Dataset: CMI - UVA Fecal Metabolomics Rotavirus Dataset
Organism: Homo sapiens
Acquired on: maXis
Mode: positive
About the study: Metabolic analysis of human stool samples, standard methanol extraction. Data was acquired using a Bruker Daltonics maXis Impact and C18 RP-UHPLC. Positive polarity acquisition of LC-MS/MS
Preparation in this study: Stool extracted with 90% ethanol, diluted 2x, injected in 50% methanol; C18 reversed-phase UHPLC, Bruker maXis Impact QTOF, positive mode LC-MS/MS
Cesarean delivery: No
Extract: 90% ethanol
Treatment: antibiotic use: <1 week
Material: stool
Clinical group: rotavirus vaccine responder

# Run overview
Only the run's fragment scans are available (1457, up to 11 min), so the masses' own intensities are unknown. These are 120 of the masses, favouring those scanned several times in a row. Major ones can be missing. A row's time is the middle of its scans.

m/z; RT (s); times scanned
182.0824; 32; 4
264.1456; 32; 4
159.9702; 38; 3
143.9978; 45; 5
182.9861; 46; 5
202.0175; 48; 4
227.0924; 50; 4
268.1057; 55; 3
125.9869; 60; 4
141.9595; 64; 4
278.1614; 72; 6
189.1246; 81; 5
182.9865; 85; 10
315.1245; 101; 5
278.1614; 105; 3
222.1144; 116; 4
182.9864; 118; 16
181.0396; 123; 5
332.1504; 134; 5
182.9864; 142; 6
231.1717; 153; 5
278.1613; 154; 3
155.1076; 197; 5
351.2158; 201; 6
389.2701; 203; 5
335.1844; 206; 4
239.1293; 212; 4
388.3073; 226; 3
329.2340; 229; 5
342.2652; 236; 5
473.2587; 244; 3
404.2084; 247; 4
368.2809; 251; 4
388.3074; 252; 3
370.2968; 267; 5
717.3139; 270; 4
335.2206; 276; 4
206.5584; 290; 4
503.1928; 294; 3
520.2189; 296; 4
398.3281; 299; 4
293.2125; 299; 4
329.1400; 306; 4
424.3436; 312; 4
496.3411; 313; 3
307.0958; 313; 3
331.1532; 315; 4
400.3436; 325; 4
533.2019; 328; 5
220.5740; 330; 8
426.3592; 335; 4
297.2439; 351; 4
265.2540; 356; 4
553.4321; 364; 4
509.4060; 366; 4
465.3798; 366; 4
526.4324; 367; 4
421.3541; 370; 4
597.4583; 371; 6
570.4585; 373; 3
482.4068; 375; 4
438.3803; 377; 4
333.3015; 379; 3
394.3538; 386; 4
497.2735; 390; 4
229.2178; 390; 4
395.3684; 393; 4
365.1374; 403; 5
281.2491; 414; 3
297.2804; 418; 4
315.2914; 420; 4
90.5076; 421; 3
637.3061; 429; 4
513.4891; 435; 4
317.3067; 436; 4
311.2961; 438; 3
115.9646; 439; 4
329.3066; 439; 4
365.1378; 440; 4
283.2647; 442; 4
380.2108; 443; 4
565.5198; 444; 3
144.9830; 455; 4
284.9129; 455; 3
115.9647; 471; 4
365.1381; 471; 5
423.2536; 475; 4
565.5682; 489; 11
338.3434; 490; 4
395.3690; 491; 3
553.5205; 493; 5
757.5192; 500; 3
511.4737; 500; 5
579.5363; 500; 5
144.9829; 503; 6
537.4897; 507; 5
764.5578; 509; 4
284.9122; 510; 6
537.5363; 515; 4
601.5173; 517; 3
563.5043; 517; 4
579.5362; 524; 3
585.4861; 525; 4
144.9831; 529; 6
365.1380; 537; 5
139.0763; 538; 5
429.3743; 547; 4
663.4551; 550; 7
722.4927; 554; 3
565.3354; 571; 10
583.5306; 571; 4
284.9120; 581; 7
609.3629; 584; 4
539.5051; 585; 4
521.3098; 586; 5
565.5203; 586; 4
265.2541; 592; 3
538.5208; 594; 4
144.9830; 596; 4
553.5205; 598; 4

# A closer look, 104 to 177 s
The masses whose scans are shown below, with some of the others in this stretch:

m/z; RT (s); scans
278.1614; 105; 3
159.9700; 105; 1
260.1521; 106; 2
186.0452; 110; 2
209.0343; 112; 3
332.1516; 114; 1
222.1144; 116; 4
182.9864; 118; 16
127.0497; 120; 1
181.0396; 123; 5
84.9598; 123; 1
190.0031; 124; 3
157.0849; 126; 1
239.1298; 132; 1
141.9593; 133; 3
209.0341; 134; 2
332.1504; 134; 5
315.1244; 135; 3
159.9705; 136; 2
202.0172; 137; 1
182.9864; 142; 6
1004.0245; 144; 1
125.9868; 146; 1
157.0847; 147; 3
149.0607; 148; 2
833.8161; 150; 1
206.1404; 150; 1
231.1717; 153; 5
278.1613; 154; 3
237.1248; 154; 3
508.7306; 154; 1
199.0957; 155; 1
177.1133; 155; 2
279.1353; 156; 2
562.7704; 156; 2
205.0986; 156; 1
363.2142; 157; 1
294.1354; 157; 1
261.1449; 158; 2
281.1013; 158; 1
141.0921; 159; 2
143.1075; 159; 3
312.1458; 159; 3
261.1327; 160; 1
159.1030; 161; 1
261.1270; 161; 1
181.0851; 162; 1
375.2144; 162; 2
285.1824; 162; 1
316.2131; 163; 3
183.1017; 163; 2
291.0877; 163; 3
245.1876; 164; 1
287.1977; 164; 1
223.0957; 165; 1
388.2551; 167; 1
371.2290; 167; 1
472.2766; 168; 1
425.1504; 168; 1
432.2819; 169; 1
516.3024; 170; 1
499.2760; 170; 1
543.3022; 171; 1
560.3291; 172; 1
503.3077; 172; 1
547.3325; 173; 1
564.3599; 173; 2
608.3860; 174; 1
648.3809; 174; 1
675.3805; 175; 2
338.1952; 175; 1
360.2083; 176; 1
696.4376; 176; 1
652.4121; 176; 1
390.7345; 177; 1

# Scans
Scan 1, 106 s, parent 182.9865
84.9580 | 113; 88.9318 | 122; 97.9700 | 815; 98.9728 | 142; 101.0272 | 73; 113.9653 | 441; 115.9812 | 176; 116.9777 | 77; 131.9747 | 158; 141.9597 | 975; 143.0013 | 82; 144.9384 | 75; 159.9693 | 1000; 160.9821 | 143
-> Likely inorganic or metal-containing ion.

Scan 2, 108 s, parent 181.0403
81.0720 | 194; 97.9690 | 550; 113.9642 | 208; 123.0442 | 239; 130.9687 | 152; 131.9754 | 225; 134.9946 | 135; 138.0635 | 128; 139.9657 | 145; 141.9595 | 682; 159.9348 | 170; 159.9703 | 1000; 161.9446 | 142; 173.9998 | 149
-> Likely inorganic or metal-containing ion. This scan alone may not settle the call.

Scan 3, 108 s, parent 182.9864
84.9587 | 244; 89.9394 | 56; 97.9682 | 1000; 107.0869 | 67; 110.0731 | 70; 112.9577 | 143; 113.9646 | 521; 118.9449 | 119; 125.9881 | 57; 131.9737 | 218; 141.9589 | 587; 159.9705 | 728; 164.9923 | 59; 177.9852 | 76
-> Likely inorganic or metal-containing ion.

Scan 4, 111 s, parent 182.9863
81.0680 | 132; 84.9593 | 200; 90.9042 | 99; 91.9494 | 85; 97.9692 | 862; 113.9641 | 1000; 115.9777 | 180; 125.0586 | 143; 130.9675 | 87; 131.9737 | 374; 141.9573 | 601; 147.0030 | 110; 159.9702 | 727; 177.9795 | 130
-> Likely inorganic or metal-containing ion.

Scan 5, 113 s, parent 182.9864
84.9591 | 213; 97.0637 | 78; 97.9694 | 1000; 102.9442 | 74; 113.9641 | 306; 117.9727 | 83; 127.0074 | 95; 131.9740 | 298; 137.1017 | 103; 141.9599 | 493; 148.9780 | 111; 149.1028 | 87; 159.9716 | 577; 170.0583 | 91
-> Likely inorganic or metal-containing ion.

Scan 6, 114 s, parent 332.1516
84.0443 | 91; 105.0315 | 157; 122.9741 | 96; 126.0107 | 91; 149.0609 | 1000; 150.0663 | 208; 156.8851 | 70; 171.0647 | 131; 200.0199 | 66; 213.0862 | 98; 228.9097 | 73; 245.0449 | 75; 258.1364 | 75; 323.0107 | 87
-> Best ion formula, uncertain: C18H22NO5+.
Annotated peaks: 84.0443 C4H6NO+; 149.0609 C9H9O2+; 171.0647 C8H11O4+; 245.0449 C13H9O5+ (C5H13N lost)

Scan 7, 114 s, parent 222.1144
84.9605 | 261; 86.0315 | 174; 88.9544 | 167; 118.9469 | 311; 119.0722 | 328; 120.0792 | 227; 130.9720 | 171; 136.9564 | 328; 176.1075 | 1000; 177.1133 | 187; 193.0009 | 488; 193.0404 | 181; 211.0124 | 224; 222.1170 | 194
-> Ion C12H16NO3+, likely [M+H]+ of C12H15NO3; structure open. Much of the strong signal is not assigned to this ion.

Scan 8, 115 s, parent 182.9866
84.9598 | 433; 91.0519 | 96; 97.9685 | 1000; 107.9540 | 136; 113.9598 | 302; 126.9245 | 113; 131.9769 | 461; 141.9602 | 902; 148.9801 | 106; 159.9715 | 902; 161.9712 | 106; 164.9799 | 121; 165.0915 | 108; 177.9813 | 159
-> Likely inorganic or metal-containing ion.

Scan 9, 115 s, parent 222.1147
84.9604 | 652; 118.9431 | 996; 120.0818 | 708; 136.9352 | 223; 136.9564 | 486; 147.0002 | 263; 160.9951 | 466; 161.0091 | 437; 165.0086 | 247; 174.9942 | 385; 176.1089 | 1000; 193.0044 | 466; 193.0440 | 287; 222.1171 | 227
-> Composition C12H16NO3+; not identified further. This scan alone may not settle the call. Much of the strong signal is not assigned to this ion.

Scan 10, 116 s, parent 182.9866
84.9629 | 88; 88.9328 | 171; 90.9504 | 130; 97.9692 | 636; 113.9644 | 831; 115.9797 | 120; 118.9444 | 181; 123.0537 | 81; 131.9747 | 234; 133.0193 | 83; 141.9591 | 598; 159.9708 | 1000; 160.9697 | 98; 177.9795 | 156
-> Likely inorganic or metal-containing ion.

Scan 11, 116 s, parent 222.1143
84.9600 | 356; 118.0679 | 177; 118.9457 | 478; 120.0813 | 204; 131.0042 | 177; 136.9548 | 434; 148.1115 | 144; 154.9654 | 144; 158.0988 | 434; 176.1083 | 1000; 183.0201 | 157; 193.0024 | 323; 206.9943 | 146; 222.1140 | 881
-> Ion C12H16NO3+, likely [M+H]+ of C12H15NO3; structure open. Much of the strong signal is not assigned to this ion.

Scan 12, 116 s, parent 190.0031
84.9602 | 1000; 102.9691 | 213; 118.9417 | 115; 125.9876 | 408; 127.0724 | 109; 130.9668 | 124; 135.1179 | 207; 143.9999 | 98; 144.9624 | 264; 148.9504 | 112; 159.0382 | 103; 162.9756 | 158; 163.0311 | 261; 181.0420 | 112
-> Neutral losses: CH2O2 + H2O to 125.9876.

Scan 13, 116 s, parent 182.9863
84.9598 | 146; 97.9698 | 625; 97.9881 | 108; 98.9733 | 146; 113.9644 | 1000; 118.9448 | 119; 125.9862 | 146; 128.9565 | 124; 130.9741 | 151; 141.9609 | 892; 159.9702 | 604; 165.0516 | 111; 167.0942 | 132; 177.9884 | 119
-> Likely inorganic or metal-containing ion. This scan alone may not settle the call.

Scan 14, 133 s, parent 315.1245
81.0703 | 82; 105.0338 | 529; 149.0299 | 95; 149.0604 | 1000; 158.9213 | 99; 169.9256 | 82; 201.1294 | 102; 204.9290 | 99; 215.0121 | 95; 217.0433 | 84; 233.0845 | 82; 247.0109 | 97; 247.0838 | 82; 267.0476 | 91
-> Likely Diethylene glycol dibenzoate, O=C(OCCOCCOC(=O)c1ccccc1)c1ccccc1 (C18H18O5, [M+H]+).
Annotated peaks: 81.0703 C6H9+; 105.0338 C7H5O+ benzoyl; 149.0604 C9H9O2+ (*CCOC(=O)c1ccccc1); 201.1294 C14H17O+
Possible structures for C18H18O5 [M+H]+ (probability): Diethylene glycol dibenzoate, O=C(OCCOCCOC(=O)c1ccccc1)c1ccccc1: 0.79; not listed: 0.21

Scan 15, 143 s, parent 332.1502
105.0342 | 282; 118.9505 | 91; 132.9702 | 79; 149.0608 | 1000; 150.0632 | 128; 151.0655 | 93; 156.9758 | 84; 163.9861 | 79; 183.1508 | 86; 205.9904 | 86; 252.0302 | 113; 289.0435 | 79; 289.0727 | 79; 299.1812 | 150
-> Appears at about the same time as scan 14, and together they fit one molecule, C18H18O5, as [M+H]+ there and [M+NH4]+ here. So this ion is probably C18H22NO5+.
Annotated peaks: 105.0342 C7H5O+; 149.0608 C9H9O2+

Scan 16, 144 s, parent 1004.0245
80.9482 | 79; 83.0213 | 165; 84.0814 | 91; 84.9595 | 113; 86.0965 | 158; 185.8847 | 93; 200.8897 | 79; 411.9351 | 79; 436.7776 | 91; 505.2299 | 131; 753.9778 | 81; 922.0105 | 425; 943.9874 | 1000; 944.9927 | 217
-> By mass alone: 86.0965 C5H12N+, 84.0814 C5H10N+.

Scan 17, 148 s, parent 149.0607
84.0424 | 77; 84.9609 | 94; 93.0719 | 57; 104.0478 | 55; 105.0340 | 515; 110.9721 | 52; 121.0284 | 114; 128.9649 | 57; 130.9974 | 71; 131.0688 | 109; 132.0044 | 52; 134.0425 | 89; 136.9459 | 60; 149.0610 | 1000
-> Ion C9H9O2+, likely [M+H]+ of C9H8O2; structure open.

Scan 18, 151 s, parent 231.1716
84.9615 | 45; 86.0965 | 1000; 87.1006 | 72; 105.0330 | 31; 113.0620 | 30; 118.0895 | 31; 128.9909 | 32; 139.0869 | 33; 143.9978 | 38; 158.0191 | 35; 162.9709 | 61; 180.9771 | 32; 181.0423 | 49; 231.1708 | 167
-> Ion C11H23N2O3+, likely [M+H]+ of C11H22N2O3; structure open. Class: Carboxylic acids and derivatives.
Annotated peaks: 86.0965 C5H12N+; 231.1708 C11H23N2O3+ (precursor)

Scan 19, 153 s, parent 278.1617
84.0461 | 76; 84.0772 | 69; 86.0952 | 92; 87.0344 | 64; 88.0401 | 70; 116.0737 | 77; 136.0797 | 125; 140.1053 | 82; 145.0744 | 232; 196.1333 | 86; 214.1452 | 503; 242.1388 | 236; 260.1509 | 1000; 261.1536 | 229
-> Ion C12H24NO6+, likely [M+H]+ of C12H23NO6; structure open.
Annotated peaks: 84.0461 C4H6NO+; 88.0401 C3H6NO2+; 196.1333 C11H18NO2+; 214.1452 C11H20NO3+ (CH2O2 + H2O lost); 242.1388 C12H20NO4+ (2 H2O lost); 260.1509 C12H22NO5+ (H2O lost)

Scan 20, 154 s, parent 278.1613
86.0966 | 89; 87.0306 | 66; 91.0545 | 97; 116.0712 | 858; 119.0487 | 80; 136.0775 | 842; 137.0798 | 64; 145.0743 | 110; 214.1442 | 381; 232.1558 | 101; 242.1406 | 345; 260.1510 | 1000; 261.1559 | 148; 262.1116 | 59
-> Ion C12H24NO6+, likely [M+H]+ of C12H23NO6; structure open.
Annotated peaks: 86.0966 C5H12N+; 91.0545 C7H7+; 116.0712 C5H10NO2+; 119.0487 C8H7O+; 136.0775 C8H10NO+; 214.1442 C11H20NO3+ (CH2O2 + H2O lost); 232.1558 C11H22NO4+ (CH2O2 lost); 242.1406 C12H20NO4+ (2 H2O lost); 260.1510 C12H22NO5+ (H2O lost)

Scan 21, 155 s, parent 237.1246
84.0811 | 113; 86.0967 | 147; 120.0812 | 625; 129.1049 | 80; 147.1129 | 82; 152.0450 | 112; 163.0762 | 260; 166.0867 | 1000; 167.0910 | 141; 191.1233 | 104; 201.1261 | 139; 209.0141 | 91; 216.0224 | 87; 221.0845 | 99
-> [M+H]+ of C12H16N2O3; a weak lead is Ala-phe, CC(N)C(=O)NC(Cc1ccccc1)C(=O)O or something close to it.
Annotated peaks: 84.0811 C5H10N+; 86.0967 C5H12N+; 120.0812 C8H10N+; 163.0762 C10H11O2+ (C2H6N2O lost); 166.0867 C9H12NO2+ (C3H5NO lost)
Possible structures for C12H16N2O3 [M+H]+ (probability): Ala-phe, CC(N)C(=O)NC(Cc1ccccc1)C(=O)O: 0.43; beta-Ala-Phe, NCCC(=O)NC(Cc1ccccc1)C(=O)O: 0.23; not listed: 0.34

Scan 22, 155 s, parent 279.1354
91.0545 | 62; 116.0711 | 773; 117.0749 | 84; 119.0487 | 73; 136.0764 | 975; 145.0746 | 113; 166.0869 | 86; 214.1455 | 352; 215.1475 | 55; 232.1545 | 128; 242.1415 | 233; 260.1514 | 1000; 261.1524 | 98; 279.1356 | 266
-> [M+H]+ of C14H18N2O4; a weak lead is tyrosyl-proline, NC(Cc1ccc(O)cc1)C(=O)N1CCCC1C(=O)O or something close to it.
Annotated peaks: 91.0545 C7H7+; 116.0711 C5H10NO2+; 119.0487 C8H7O+; 136.0764 C8H10NO+; 166.0869 C9H12NO2+; 279.1356 C14H19N2O4+ (precursor)

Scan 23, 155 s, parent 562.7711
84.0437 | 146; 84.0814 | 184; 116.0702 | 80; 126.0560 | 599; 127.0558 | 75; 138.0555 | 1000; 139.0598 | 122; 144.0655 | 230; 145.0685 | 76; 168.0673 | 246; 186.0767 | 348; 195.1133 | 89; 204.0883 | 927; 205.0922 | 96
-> By mass alone: 127.0558 C10H7+, 116.0702 C5H10NO2+, 84.0814 C5H10N+.

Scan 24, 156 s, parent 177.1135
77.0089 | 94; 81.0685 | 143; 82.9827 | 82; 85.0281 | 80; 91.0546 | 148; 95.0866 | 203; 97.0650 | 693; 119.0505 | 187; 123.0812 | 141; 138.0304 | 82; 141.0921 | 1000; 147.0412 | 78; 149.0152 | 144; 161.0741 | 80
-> Ion C8H17O4+, likely [M+H]+ of C8H16O4; structure open.
Annotated peaks: 85.0281 C4H5O2+; 91.0546 C7H7+; 95.0866 C7H11+; 97.0650 C6H9O+; 123.0812 C8H11O+ (3 H2O lost); 141.0921 C8H13O2+ (2 H2O lost)

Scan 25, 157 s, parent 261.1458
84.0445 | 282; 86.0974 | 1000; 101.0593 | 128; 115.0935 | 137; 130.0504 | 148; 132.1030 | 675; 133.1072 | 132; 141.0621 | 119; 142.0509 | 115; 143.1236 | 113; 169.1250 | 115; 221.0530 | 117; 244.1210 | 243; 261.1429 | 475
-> Likely gamma-Glutamylleucine, CC(C)CC(NC(=O)CCC(N)C(=O)O)C(=O)O or a close isomer (C11H20N2O5, [M+H]+). Class: Carboxylic acids and derivatives.
Annotated peaks: 84.0445 C4H6NO+; 86.0974 C5H12N+; 101.0593 C5H9O2+; 130.0504 C5H8NO3+; 132.1030 C6H14NO2+; 142.0509 C6H8NO3+; 244.1210 C11H18NO5+ (NH3 lost); 261.1429 C11H21N2O5+ (precursor)
Possible structures for C11H20N2O5 [M+H]+ (probability): gamma-Glutamylleucine, CC(C)CC(NC(=O)CCC(N)C(=O)O)C(=O)O: 0.35; gamma-Glu-Ile, CCC(C)C(NC(=O)CCC(N)C(=O)O)C(=O)O: 0.15; 2-[[(4S)-4-amino-4-carboxybutanoyl]amino]hexanoic acid, CCCCC(NC(=O)CCC(N)C(=O)O)C(=O)O: 0.04; not listed: 0.46

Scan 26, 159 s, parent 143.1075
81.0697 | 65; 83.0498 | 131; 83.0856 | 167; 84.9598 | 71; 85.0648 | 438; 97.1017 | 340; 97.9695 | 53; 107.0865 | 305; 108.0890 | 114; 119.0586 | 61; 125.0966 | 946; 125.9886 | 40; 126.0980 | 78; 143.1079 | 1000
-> Ion C8H15O2+, likely [M+H]+ of C8H14O2; structure open.
Annotated peaks: 81.0697 C6H9+ (C2H6O2 lost); 83.0498 C5H7O+ (C3H8O lost); 83.0856 C6H11+ (C2H4O2 lost); 85.0648 C5H9O+ (C3H6O lost); 97.1017 C7H13+ (CH2O2 lost); 107.0865 C8H11+ (2 H2O lost); 125.0966 C8H13O+ (H2O lost); 143.1079 C8H15O2+ (precursor)

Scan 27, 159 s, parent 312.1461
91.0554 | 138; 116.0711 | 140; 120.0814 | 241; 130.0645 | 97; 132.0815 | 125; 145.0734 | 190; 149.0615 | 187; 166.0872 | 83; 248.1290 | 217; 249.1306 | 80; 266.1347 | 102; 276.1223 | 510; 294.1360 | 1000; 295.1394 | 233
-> Ion C15H22NO6+, likely [M+H]+ of C15H21NO6; structure open.
Annotated peaks: 91.0554 C7H7+; 116.0711 C5H10NO2+; 120.0814 C8H10N+; 132.0815 C9H10N+; 149.0615 C9H9O2+; 166.0872 C9H12NO2+; 248.1290 C14H18NO3+ (CH2O2 + H2O lost); 276.1223 C15H18NO4+ (2 H2O lost); 294.1360 C15H20NO5+ (H2O lost)
Possible structures for C15H21NO6 [M+H]+ (probability): CC1OC(O)(CNC(Cc2ccccc2)C(=O)O)C(O)C1O (in silico): 0.13; not listed: 0.87

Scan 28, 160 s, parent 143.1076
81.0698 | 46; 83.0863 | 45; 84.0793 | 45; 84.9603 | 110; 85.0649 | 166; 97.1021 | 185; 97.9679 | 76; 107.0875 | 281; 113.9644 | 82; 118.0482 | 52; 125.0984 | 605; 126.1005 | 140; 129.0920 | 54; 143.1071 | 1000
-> Composition C8H15O2+; not identified further. This scan alone may not settle the call.

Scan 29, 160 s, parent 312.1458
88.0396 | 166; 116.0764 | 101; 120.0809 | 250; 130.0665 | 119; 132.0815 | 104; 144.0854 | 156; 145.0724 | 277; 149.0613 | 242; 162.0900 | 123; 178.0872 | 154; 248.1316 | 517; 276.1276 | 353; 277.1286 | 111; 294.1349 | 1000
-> Ion C15H22NO6+, likely [M+H]+ of C15H21NO6; structure open.
Annotated peaks: 88.0396 C3H6NO2+; 120.0809 C8H10N+; 130.0665 C9H8N+; 132.0815 C9H10N+; 149.0613 C9H9O2+; 178.0872 C10H12NO2+; 294.1349 C15H20NO5+ (H2O lost)
Possible structures for C15H21NO6 [M+H]+ (probability): CC1OC(O)(CNC(Cc2ccccc2)C(=O)O)C(O)C1O (in silico): 0.13; not listed: 0.87

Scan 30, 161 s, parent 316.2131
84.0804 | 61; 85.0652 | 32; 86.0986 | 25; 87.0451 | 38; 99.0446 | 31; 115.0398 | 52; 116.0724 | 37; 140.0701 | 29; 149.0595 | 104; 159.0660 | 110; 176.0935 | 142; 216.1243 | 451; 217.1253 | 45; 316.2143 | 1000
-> Best ion formula, uncertain: C16H30NO5+.
Annotated peaks: 84.0804 C5H10N+; 85.0652 C5H9O+; 87.0451 C4H7O2+; 99.0446 C5H7O2+; 115.0398 C5H7O3+; 116.0724 C5H10NO2+; 140.0701 C7H10NO2+; 149.0595 C9H9O2+; 159.0660 C7H11O4+; 176.0935 C7H14NO4+; 216.1243 C10H18NO4+; 316.2143 C16H30NO5+ (precursor)
Possible structures for C16H29NO5 [M+H]+ (probability): COC(=O)CCC(=O)OCCN1C(C)(C)CC(O)CC1(C)C: 0.42; not listed: 0.58

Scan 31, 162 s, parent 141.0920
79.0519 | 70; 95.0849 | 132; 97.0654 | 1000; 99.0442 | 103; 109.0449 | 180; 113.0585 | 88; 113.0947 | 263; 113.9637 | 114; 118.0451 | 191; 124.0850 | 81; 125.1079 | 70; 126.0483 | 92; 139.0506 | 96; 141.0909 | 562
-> Composition C8H13O2+; not identified further. This scan alone may not settle the call.
Annotated peaks: 95.0849 C7H11+ (CH2O2 lost); 97.0654 C6H9O+ (C2H4O lost); 99.0442 C5H7O2+ (C3H6 lost); 141.0909 C8H13O2+ (precursor)

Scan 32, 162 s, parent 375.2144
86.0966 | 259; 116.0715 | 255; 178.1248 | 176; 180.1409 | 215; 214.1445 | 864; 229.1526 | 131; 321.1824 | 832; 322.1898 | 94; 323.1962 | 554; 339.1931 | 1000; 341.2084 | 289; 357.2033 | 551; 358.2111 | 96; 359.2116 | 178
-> Ion C17H31N2O7+, likely [M+H]+ of C17H30N2O7; structure open.
Annotated peaks: 86.0966 C5H12N+; 116.0715 C5H10NO2+; 178.1248 C11H16NO+; 214.1445 C11H20NO3+; 321.1824 C17H25N2O4+ (3 H2O lost); 339.1931 C17H27N2O5+ (2 H2O lost); 357.2033 C17H29N2O6+ (H2O lost)

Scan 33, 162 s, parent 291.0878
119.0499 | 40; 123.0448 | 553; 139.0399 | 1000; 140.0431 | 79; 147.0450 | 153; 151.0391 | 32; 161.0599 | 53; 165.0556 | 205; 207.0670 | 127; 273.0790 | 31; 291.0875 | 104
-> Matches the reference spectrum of epicatechin. Formula C15H14O6, ion [M+H]+, structure Oc1cc(O)c2c(c1)OC(c1ccc(O)c(O)c1)C(O)C2. Ambiguous: 3`,4,4`,5,7-Pentahydroxyflavan (Oc1cc(O)c2c(c1)OC(c1ccc(O)c(O)c1)CC2O) fits too. (Phenylpropanoids and polyketides / Flavonoids).
Annotated peaks: 119.0499 C8H7O+; 123.0448 C7H7O2+; 139.0399 C7H7O3+; 147.0450 C9H7O2+; 151.0391 C8H7O3+; 161.0599 C10H9O2+; 165.0556 C9H9O3+; 207.0670 C11H11O4+ (C4H4O2 lost); 291.0875 C15H15O6+ (precursor)

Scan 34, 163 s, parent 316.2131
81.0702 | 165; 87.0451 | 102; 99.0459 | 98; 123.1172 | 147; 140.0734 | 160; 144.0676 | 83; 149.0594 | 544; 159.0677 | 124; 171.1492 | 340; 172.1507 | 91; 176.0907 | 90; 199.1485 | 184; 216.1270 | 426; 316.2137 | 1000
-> Ion C16H30NO5+, likely [M+H]+ of C16H29NO5; structure open.

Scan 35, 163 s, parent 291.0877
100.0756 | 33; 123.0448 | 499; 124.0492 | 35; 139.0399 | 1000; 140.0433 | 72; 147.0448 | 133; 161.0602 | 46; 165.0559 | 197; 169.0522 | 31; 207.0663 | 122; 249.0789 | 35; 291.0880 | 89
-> Level 2: epicatechin | C15H14O6 | [M+H]+ | Oc1cc(O)c2c(c1)OC(c1ccc(O)c(O)c1)C(O)C2 Alternative with the same formula: 3`,4,4`,5,7-Pentahydroxyflavan (Oc1cc(O)c2c(c1)OC(c1ccc(O)c(O)c1)CC2O). (Flavonoids).
Annotated peaks: 123.0448 C7H7O2+; 139.0399 C7H7O3+; 147.0448 C9H7O2+; 161.0602 C10H9O2+; 165.0559 C9H9O3+; 207.0663 C11H11O4+ (C4H4O2 lost); 249.0789 C13H13O5+ (C2H2O lost); 291.0880 C15H15O6+ (precursor)

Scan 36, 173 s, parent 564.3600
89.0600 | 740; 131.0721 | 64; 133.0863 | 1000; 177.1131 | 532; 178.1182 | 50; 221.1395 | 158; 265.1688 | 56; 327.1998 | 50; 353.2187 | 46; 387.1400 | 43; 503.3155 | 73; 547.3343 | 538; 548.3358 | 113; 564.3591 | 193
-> C24H50O13, [M+NH4]+: dodecaethylene glycol or an isomer (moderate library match). OCCOCCOCCOCCOCCOCCOCCOCCOCCOCCOCCOCCO. Compound class: Organooxygen compounds.
Annotated peaks: 89.0600 C4H9O2+; 131.0721 C6H11O3+; 133.0863 C6H13O3+; 177.1131 C8H17O4+; 221.1395 C10H21O5+; 547.3343 C24H51O13+ (NH3 lost); 564.3591 C24H54NO13+ (precursor)

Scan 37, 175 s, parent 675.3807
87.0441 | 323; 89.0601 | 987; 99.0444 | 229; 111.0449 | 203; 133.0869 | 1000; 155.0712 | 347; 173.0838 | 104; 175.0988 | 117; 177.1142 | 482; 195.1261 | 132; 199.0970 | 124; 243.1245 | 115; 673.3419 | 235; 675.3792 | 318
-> By mass alone: 89.0601 C4H9O2+, 87.0441 C4H7O2+.

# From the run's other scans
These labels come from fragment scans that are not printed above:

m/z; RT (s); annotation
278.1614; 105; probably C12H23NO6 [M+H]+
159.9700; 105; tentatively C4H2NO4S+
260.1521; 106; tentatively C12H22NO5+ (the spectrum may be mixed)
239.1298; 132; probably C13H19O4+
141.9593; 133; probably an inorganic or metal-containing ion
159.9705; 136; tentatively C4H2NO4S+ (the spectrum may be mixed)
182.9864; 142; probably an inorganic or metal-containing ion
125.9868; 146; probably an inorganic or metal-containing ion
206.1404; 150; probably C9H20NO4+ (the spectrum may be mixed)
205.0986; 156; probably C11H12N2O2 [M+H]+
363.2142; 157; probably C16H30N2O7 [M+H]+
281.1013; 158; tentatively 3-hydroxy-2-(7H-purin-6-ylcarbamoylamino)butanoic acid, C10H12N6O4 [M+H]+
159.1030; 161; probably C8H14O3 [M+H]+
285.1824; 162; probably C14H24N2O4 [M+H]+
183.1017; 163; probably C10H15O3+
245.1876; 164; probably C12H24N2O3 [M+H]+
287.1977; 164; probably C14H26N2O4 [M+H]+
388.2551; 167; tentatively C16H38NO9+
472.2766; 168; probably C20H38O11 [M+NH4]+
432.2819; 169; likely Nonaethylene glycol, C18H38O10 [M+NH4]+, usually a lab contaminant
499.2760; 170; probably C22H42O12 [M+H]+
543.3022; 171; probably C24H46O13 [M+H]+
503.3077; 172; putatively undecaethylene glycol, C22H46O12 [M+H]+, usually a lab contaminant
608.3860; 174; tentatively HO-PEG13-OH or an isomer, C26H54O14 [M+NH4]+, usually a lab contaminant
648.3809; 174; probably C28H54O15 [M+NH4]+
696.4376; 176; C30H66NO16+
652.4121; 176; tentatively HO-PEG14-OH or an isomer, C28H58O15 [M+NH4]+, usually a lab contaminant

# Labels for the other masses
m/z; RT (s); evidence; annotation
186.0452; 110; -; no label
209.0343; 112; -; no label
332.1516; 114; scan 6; tentatively C18H22NO5+
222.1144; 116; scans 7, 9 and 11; probably C12H15NO3 [M+H]+ (the spectrum may be mixed)
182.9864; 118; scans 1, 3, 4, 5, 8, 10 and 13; probably an inorganic or metal-containing ion
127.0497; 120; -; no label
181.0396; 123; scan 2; probably an inorganic or metal-containing ion
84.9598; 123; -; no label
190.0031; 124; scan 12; no label
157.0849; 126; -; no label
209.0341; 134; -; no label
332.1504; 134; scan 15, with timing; probably [M+NH4]+ of the molecule that gives 315.1244 (likely Diethylene glycol dibenzoate), usually a lab contaminant
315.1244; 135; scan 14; likely Diethylene glycol dibenzoate, C18H18O5 [M+H]+, usually a lab contaminant
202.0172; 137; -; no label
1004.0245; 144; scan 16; no label
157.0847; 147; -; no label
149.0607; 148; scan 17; probably C9H8O2 [M+H]+
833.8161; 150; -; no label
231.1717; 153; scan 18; probably C11H22N2O3 [M+H]+
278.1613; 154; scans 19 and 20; probably C12H23NO6 [M+H]+
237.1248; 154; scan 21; tentatively Ala-phe or an isomer, C12H16N2O3 [M+H]+
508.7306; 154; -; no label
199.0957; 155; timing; probably [M+Na]+ of the molecule that gives 177.1133 (C8H16O4)
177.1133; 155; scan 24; probably C8H16O4 [M+H]+
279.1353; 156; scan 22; tentatively tyrosyl-proline or an isomer, C14H18N2O4 [M+H]+
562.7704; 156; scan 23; no label
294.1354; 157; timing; probably [M+H-H2O]+ of the molecule that gives 312.1458 (C15H21NO6)
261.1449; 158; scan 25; likely gamma-Glutamylleucine or an isomer, C11H20N2O5 [M+H]+
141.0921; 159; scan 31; probably C8H13O2+
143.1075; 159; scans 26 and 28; probably C8H14O2 [M+H]+
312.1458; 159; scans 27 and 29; probably C15H21NO6 [M+H]+
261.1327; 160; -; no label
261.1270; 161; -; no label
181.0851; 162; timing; probably [M+Na]+ of the molecule that gives 159.1030 (C8H14O3)
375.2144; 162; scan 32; probably C17H30N2O7 [M+H]+
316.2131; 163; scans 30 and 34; probably C16H29NO5 [M+H]+
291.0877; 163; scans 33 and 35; putatively epicatechin or an isomer, C15H14O6 [M+H]+
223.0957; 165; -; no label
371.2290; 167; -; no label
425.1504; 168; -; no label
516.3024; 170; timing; probably [M+NH4]+ of the molecule that gives 499.2760 (C22H42O12)
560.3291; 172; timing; probably [M+NH4]+ of the molecule that gives 543.3022 (C24H46O13)
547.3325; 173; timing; probably [M+H]+ of the molecule that gives 564.3599 (tentatively dodecaethylene glycol or an isomer), usually a lab contaminant
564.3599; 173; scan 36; tentatively dodecaethylene glycol or an isomer, C24H50O13 [M+NH4]+, usually a lab contaminant
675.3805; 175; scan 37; no label
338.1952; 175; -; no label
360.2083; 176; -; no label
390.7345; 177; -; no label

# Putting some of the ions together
- At 135 s, 2 masses probably come from one molecule, likely Diethylene glycol dibenzoate (C18H18O5), usually a lab contaminant: 315.1244 [M+H]+ and 332.1504 [M+NH4]+.
- At 155 s, 2 masses probably come from one molecule, C8H16O4: 177.1133 [M+H]+ and 199.0957 [M+Na]+.
- At 159 s, 2 masses probably come from one molecule, C15H21NO6: 312.1458 [M+H]+ and 294.1354 [M+H-H2O]+.
- At 161 s, 2 masses probably come from one molecule, C8H14O3: 159.1030 [M+H]+ and 181.0851 [M+Na]+.
- At 170 s, 2 masses probably come from one molecule, C22H42O12: 499.2760 [M+H]+ and 516.3024 [M+NH4]+.
- At 171 s, 2 masses probably come from one molecule, C24H46O13: 543.3022 [M+H]+ and 560.3291 [M+NH4]+.
- At 173 s, 2 masses probably come from one molecule, tentatively dodecaethylene glycol or an isomer (C24H50O13), usually a lab contaminant: 564.3599 [M+NH4]+ and 547.3325 [M+H]+.